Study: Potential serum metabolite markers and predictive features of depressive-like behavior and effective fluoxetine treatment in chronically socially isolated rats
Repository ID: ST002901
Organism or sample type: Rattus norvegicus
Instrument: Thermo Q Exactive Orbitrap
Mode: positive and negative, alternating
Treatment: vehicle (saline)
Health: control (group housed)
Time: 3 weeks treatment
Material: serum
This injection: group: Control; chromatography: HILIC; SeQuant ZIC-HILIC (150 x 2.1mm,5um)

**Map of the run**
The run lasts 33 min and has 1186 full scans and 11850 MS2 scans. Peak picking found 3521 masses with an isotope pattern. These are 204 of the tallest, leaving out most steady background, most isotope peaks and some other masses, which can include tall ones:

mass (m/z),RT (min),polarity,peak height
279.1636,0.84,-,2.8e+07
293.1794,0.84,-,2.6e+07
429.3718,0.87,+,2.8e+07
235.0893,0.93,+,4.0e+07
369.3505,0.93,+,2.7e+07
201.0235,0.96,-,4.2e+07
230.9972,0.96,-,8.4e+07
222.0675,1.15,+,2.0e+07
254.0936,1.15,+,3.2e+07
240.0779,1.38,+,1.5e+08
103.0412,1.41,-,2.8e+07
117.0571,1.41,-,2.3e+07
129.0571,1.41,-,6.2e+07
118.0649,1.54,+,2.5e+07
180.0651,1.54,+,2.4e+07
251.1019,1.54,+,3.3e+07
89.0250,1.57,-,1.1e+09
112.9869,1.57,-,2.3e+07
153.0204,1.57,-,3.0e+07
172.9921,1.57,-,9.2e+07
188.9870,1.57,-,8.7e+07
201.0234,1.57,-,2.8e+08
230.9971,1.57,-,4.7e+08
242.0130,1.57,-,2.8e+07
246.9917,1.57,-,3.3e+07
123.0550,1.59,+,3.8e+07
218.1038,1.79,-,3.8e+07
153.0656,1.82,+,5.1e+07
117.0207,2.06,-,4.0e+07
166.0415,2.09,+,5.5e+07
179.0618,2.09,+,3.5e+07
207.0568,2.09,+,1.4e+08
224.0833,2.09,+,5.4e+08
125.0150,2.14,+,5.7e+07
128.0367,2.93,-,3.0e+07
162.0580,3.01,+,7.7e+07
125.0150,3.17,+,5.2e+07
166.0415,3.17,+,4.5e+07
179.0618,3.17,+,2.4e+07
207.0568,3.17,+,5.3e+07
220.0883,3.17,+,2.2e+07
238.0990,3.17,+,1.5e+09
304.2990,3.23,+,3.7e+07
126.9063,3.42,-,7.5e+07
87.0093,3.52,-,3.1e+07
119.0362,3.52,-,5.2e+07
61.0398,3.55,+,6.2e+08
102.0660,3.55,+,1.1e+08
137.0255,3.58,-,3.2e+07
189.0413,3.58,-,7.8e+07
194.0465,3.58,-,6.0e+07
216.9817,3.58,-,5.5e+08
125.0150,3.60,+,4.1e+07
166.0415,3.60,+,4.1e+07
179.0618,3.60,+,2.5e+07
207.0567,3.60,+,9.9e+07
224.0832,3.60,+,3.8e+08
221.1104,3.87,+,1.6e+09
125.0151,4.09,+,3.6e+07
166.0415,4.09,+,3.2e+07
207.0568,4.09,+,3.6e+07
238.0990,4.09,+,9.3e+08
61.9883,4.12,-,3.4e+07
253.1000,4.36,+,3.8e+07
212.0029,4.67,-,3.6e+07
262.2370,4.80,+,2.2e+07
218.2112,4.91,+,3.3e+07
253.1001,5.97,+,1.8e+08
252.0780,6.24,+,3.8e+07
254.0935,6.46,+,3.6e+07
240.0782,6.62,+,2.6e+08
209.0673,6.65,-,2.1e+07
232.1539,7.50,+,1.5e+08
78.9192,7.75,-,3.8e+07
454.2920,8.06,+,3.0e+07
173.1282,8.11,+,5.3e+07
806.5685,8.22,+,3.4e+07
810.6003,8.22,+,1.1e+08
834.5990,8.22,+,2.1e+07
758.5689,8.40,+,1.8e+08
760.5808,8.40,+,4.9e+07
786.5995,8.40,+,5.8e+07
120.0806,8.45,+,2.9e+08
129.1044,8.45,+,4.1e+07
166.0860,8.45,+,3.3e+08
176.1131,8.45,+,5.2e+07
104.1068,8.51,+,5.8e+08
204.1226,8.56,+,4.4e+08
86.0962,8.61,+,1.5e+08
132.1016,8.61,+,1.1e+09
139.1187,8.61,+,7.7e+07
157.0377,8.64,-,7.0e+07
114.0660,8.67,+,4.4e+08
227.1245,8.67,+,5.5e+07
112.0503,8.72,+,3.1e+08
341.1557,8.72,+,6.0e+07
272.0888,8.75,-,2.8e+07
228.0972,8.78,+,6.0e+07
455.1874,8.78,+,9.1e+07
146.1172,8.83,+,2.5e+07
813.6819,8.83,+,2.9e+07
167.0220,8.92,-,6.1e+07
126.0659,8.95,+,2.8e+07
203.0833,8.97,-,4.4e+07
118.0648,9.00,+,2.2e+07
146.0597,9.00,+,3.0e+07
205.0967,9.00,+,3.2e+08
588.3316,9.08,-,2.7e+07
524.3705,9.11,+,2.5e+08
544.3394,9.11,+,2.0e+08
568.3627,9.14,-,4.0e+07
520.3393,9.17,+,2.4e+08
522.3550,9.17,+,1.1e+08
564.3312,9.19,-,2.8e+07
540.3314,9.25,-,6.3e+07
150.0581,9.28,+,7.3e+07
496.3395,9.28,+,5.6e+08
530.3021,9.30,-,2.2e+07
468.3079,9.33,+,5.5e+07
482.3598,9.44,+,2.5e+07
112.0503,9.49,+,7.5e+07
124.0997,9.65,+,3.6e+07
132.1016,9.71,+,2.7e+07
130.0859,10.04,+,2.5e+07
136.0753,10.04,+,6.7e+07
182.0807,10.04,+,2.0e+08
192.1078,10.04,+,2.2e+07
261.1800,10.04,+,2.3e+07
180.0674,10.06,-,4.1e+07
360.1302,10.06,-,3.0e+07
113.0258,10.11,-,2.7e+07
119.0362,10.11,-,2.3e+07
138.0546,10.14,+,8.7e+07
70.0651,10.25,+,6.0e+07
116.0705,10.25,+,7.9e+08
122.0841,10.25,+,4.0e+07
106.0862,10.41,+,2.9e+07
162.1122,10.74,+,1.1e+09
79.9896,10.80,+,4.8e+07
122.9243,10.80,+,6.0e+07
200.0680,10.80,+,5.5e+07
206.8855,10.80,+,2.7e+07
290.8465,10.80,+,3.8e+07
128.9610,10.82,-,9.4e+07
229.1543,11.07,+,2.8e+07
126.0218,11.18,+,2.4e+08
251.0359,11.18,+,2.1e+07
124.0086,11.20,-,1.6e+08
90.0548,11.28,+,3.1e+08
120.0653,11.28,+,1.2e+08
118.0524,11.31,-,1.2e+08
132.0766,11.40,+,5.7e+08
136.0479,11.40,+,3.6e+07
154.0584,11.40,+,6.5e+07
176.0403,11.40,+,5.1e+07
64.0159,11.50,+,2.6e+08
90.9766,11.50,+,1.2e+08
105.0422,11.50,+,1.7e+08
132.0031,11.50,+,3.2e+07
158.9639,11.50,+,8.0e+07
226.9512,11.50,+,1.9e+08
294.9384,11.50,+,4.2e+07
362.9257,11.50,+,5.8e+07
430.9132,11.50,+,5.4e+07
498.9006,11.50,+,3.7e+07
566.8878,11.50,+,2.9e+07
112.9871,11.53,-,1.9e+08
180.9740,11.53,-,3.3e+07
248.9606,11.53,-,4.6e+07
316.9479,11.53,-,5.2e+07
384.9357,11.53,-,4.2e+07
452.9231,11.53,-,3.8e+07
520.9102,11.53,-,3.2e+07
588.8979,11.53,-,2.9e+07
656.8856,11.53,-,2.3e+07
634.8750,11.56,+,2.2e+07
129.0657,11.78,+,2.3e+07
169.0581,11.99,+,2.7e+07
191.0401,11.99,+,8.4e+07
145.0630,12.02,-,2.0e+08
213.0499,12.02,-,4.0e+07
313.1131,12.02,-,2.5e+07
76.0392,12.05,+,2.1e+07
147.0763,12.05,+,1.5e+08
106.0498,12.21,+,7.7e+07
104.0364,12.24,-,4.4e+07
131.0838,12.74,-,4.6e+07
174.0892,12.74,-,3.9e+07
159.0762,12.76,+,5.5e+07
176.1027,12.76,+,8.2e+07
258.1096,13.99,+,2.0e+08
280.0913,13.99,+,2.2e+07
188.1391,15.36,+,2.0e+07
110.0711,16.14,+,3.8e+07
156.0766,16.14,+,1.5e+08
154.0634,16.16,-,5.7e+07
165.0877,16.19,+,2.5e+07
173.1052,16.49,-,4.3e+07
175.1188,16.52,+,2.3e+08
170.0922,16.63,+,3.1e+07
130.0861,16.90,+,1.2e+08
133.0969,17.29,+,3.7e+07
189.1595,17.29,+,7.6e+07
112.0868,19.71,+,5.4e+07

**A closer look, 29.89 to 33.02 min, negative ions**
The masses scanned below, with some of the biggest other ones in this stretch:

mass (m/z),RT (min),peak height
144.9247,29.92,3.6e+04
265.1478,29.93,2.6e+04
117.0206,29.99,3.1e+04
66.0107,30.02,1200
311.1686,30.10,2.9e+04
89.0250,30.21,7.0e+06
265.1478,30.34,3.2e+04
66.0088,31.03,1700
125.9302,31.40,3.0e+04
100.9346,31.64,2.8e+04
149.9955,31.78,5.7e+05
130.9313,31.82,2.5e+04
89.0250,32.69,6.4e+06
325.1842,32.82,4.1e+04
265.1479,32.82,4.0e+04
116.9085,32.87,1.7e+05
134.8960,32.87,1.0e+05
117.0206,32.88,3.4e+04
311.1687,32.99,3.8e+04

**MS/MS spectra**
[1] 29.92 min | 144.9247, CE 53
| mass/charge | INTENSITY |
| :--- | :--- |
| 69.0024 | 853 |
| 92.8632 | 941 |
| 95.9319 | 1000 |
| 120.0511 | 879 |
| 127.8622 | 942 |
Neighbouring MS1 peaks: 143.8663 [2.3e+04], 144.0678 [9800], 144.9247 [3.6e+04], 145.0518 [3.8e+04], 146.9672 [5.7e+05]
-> Reads as inorganic or metal-containing ion. The spectrum may be mixed.

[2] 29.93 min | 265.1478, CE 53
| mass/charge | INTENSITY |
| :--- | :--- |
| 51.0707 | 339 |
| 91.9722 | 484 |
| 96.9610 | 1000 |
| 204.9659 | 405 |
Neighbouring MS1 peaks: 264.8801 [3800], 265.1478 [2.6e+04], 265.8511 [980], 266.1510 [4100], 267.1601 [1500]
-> Best ion formula, uncertain: C12H25O4S-.

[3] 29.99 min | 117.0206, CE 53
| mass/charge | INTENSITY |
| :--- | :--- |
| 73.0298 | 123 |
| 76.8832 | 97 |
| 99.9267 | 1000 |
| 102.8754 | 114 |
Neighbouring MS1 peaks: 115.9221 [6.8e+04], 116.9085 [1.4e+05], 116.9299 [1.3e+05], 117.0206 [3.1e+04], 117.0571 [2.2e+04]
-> Reads as inorganic or metal-containing ion. The spectrum may be mixed.

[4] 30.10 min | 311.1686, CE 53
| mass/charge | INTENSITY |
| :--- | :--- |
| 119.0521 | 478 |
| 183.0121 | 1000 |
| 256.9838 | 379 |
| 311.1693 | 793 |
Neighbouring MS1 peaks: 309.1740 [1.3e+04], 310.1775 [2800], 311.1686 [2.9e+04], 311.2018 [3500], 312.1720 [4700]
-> Likely C11-LAS, CCCCCCC(CCCC)c1ccc(S(=O)(=O)O)cc1 or a close isomer (C17H28O3S, [M-H]-).
Peaks: 311.1693: C17H27O3S- precursor; 183.0121: C8H7O3S-
Possible structures for C17H28O3S [M-H]- (probability): C11-LAS, CCCCCCC(CCCC)c1ccc(S(=O)(=O)O)cc1, p=28%; 4-undecan-3-ylbenzenesulfonic acid, CCCCCCCCC(CC)c1ccc(S(=O)(=O)O)cc1, p=14%; not listed, p=58%

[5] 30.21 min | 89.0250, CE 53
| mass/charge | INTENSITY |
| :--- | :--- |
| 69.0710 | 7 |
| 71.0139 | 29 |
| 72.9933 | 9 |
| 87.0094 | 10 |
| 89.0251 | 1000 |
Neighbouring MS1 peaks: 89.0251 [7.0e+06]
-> Likely formula C3H6O3 ([M-H]-, ion C3H5O3-).
Peaks: 89.0251: C3H5O3- precursor; 72.9933: C2HO3- (loss of CH4); 71.0139: C3H3O2- (loss of H2O)
Possible structures for C3H6O3 [M-H]- (probability): Lactic acid, CC(O)C(=O)O, p=17%; 1,1-dihydroxypropan-2-one, CC(=O)C(O)O, p=8%; Dihydroxyacetone, O=C(CO)CO, p=6%; prop-2-ene-1,1,2-triol, C=C(O)C(O)O, p=5%; 3,3-dihydroxypropanal, O=CCC(O)O, p=4%; not listed, p=60%

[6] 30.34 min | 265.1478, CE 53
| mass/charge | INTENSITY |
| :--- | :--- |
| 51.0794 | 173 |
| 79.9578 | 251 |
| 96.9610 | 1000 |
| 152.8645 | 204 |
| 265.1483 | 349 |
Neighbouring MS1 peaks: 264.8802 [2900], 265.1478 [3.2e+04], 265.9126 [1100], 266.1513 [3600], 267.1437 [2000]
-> Likely formula C12H26O4S ([M-H]-, ion C12H25O4S-). Likely class: Organic sulfuric acids and derivatives.
Peaks: 265.1483: C12H25O4S- precursor; 96.9610: HO4S-

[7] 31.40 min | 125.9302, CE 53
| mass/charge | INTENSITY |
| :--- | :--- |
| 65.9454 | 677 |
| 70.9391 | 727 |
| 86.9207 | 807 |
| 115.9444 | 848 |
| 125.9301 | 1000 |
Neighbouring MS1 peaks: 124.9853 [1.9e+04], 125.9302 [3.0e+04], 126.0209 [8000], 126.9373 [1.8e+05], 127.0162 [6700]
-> Reads as inorganic or metal-containing ion.

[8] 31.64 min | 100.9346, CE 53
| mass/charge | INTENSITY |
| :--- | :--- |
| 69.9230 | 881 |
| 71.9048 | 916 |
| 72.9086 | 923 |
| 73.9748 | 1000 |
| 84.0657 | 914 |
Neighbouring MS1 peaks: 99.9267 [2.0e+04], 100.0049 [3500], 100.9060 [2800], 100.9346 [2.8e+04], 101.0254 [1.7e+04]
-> Reads as inorganic or metal-containing ion.

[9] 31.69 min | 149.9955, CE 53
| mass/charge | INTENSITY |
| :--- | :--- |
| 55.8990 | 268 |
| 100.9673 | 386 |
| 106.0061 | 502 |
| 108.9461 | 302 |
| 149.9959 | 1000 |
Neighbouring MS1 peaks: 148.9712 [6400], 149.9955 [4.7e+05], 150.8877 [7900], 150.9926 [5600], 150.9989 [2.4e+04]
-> Reads as inorganic or metal-containing ion.

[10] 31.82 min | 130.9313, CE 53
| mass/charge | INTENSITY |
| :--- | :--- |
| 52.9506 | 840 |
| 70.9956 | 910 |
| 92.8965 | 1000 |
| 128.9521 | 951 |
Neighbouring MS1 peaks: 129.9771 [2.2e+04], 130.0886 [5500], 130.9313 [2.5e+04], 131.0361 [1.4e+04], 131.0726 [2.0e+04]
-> Reads as inorganic or metal-containing ion. The spectrum may be mixed.

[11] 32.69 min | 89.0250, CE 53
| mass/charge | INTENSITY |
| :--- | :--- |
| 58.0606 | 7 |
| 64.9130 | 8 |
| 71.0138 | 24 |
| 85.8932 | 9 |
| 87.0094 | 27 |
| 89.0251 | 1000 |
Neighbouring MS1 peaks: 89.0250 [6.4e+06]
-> Likely formula C3H6O3 ([M-H]-, ion C3H5O3-).

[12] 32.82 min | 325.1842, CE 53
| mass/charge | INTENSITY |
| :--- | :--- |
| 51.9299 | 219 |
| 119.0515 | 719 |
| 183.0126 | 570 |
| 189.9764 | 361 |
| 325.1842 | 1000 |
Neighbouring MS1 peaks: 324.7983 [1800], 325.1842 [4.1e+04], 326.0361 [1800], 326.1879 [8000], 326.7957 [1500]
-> Likely formula C18H30O3S ([M-H]-, ion C18H29O3S-). A better scan would help confirm this.
Peaks: 325.1842: C18H29O3S- precursor; 183.0126: C8H7O3S-; 119.0515: C8H7O-
Possible structures for C18H30O3S [M-H]- (probability): 4-dodecan-3-ylbenzenesulfonic acid, CCCCCCCCCC(CC)c1ccc(S(=O)(=O)O)cc1, p=6%; 4-dodecan-5-ylbenzenesulfonic acid, CCCCCCCC(CCCC)c1ccc(S(=O)(=O)O)cc1, p=3%; 4-dodecan-2-ylbenzenesulfonic acid, CCCCCCCCCCC(C)c1ccc(S(=O)(=O)O)cc1, p=3%; 4-dodecan-4-ylbenzenesulfonic acid, CCCCCCCCC(CCC)c1ccc(S(=O)(=O)O)cc1, p=3%; 4-dodecan-6-ylbenzenesulfonic acid, CCCCCCC(CCCCC)c1ccc(S(=O)(=O)O)cc1, p=3%; not listed, p=82%

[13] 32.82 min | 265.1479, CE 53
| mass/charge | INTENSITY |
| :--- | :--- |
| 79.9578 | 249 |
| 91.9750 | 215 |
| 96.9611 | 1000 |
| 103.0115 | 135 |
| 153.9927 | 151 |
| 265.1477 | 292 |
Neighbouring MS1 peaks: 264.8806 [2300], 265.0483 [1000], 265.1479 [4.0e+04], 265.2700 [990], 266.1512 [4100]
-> [M-H]- of C12H26O4S; a weak lead is Dodecyl sulfate, CCCCCCCCCCCCOS(=O)(=O)O or something close to it. Likely class: Organic sulfuric acids and derivatives.
Peaks: 265.1477: C12H25O4S- precursor; 96.9611: HO4S-
Possible structures for C12H26O4S [M-H]- (probability): Dodecyl sulfate, CCCCCCCCCCCCOS(=O)(=O)O, p=34%; 7-methylundecyl hydrogen sulfate, CCCCC(C)CCCCCCOS(=O)(=O)O, p=8%; 10-methylundecyl hydrogen sulfate, CC(C)CCCCCCCCCOS(=O)(=O)O, p=7%; 9-methylundecyl hydrogen sulfate, CCC(C)CCCCCCCCOS(=O)(=O)O, p=6%; 5-methylundecyl hydrogen sulfate, CCCCCCC(C)CCCCOS(=O)(=O)O, p=5%; not listed, p=40%

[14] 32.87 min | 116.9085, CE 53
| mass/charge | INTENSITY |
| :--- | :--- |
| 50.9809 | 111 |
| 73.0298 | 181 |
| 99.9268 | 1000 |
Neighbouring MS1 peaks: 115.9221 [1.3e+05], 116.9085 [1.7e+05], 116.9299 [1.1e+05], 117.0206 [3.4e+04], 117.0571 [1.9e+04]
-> Reads as inorganic or metal-containing ion. A better scan would help confirm this. The spectrum may be mixed.

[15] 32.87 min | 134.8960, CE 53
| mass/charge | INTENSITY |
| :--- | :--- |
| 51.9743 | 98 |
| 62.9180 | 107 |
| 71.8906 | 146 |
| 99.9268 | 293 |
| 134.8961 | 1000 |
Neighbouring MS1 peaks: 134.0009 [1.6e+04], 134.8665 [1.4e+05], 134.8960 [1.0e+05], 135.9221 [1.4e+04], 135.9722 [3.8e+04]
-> Reads as inorganic or metal-containing ion. The spectrum may be mixed.

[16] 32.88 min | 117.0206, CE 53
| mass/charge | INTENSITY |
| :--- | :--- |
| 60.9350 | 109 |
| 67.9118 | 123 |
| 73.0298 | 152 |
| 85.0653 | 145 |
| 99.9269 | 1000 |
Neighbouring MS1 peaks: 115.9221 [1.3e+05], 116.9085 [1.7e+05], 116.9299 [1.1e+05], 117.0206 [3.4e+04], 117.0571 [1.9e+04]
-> Reads as inorganic or metal-containing ion. The spectrum may be mixed.

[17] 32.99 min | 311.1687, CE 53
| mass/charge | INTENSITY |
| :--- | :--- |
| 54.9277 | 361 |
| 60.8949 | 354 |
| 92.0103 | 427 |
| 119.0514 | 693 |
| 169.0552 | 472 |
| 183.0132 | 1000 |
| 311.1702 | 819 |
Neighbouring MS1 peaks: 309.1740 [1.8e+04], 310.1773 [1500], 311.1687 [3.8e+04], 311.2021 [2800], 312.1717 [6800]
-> Likely formula C17H28O3S ([M-H]-, ion C17H27O3S-). Likely class: Benzene and substituted derivatives. A better scan would help confirm this.
Peaks: 311.1702: C17H27O3S- precursor; 183.0132: C8H7O3S-; 119.0514: C8H7O-
Possible structures for C17H28O3S [M-H]- (probability): 4-undecan-3-ylbenzenesulfonic acid, CCCCCCCCC(CC)c1ccc(S(=O)(=O)O)cc1, p=9%; C11-LAS, CCCCCCC(CCCC)c1ccc(S(=O)(=O)O)cc1, p=6%; 4-undecan-6-ylbenzenesulfonic acid, CCCCCC(CCCCC)c1ccc(S(=O)(=O)O)cc1, p=4%; 4-undecan-2-ylbenzenesulfonic acid, CCCCCCCCCC(C)c1ccc(S(=O)(=O)O)cc1, p=3%; not listed, p=78%

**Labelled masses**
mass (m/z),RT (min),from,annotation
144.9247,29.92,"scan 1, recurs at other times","probably an inorganic or metal-containing ion (perhaps background, or a peak's tail)"
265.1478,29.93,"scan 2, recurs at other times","tentatively C12H25O4S- (perhaps background, or a peak's tail)"
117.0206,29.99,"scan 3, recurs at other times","probably an inorganic or metal-containing ion (perhaps background, or a peak's tail)"
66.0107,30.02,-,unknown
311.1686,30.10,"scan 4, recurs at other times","likely C11-LAS or an isomer, C17H28O3S [M-H]-, usually a lab contaminant (perhaps background, or a peak's tail)"
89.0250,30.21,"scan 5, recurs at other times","probably C3H6O3 [M-H]- (perhaps background, or a peak's tail)"
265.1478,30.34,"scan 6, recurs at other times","probably C12H26O4S [M-H]- (perhaps background, or a peak's tail)"
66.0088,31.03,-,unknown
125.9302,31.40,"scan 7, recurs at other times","probably an inorganic or metal-containing ion (perhaps background, or a peak's tail)"
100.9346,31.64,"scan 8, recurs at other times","probably an inorganic or metal-containing ion (perhaps background, or a peak's tail)"
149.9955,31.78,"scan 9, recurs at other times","probably an inorganic or metal-containing ion (perhaps background, or a peak's tail)"
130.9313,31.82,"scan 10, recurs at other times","probably an inorganic or metal-containing ion (perhaps background, or a peak's tail)"
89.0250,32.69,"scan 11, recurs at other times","probably C3H6O3 [M-H]- (perhaps background, or a peak's tail)"
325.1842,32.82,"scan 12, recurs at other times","probably C18H30O3S [M-H]- (perhaps background, or a peak's tail)"
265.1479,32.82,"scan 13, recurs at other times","tentatively Dodecyl sulfate or an isomer, C12H26O4S [M-H]-, usually a lab contaminant (perhaps background, or a peak's tail)"
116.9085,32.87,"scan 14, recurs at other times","probably an inorganic or metal-containing ion (perhaps background, or a peak's tail)"
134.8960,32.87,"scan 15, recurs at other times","probably an inorganic or metal-containing ion (perhaps background, or a peak's tail)"
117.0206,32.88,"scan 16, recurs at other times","probably an inorganic or metal-containing ion (perhaps background, or a peak's tail)"
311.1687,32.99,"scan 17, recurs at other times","probably C17H28O3S [M-H]- (perhaps background, or a peak's tail)"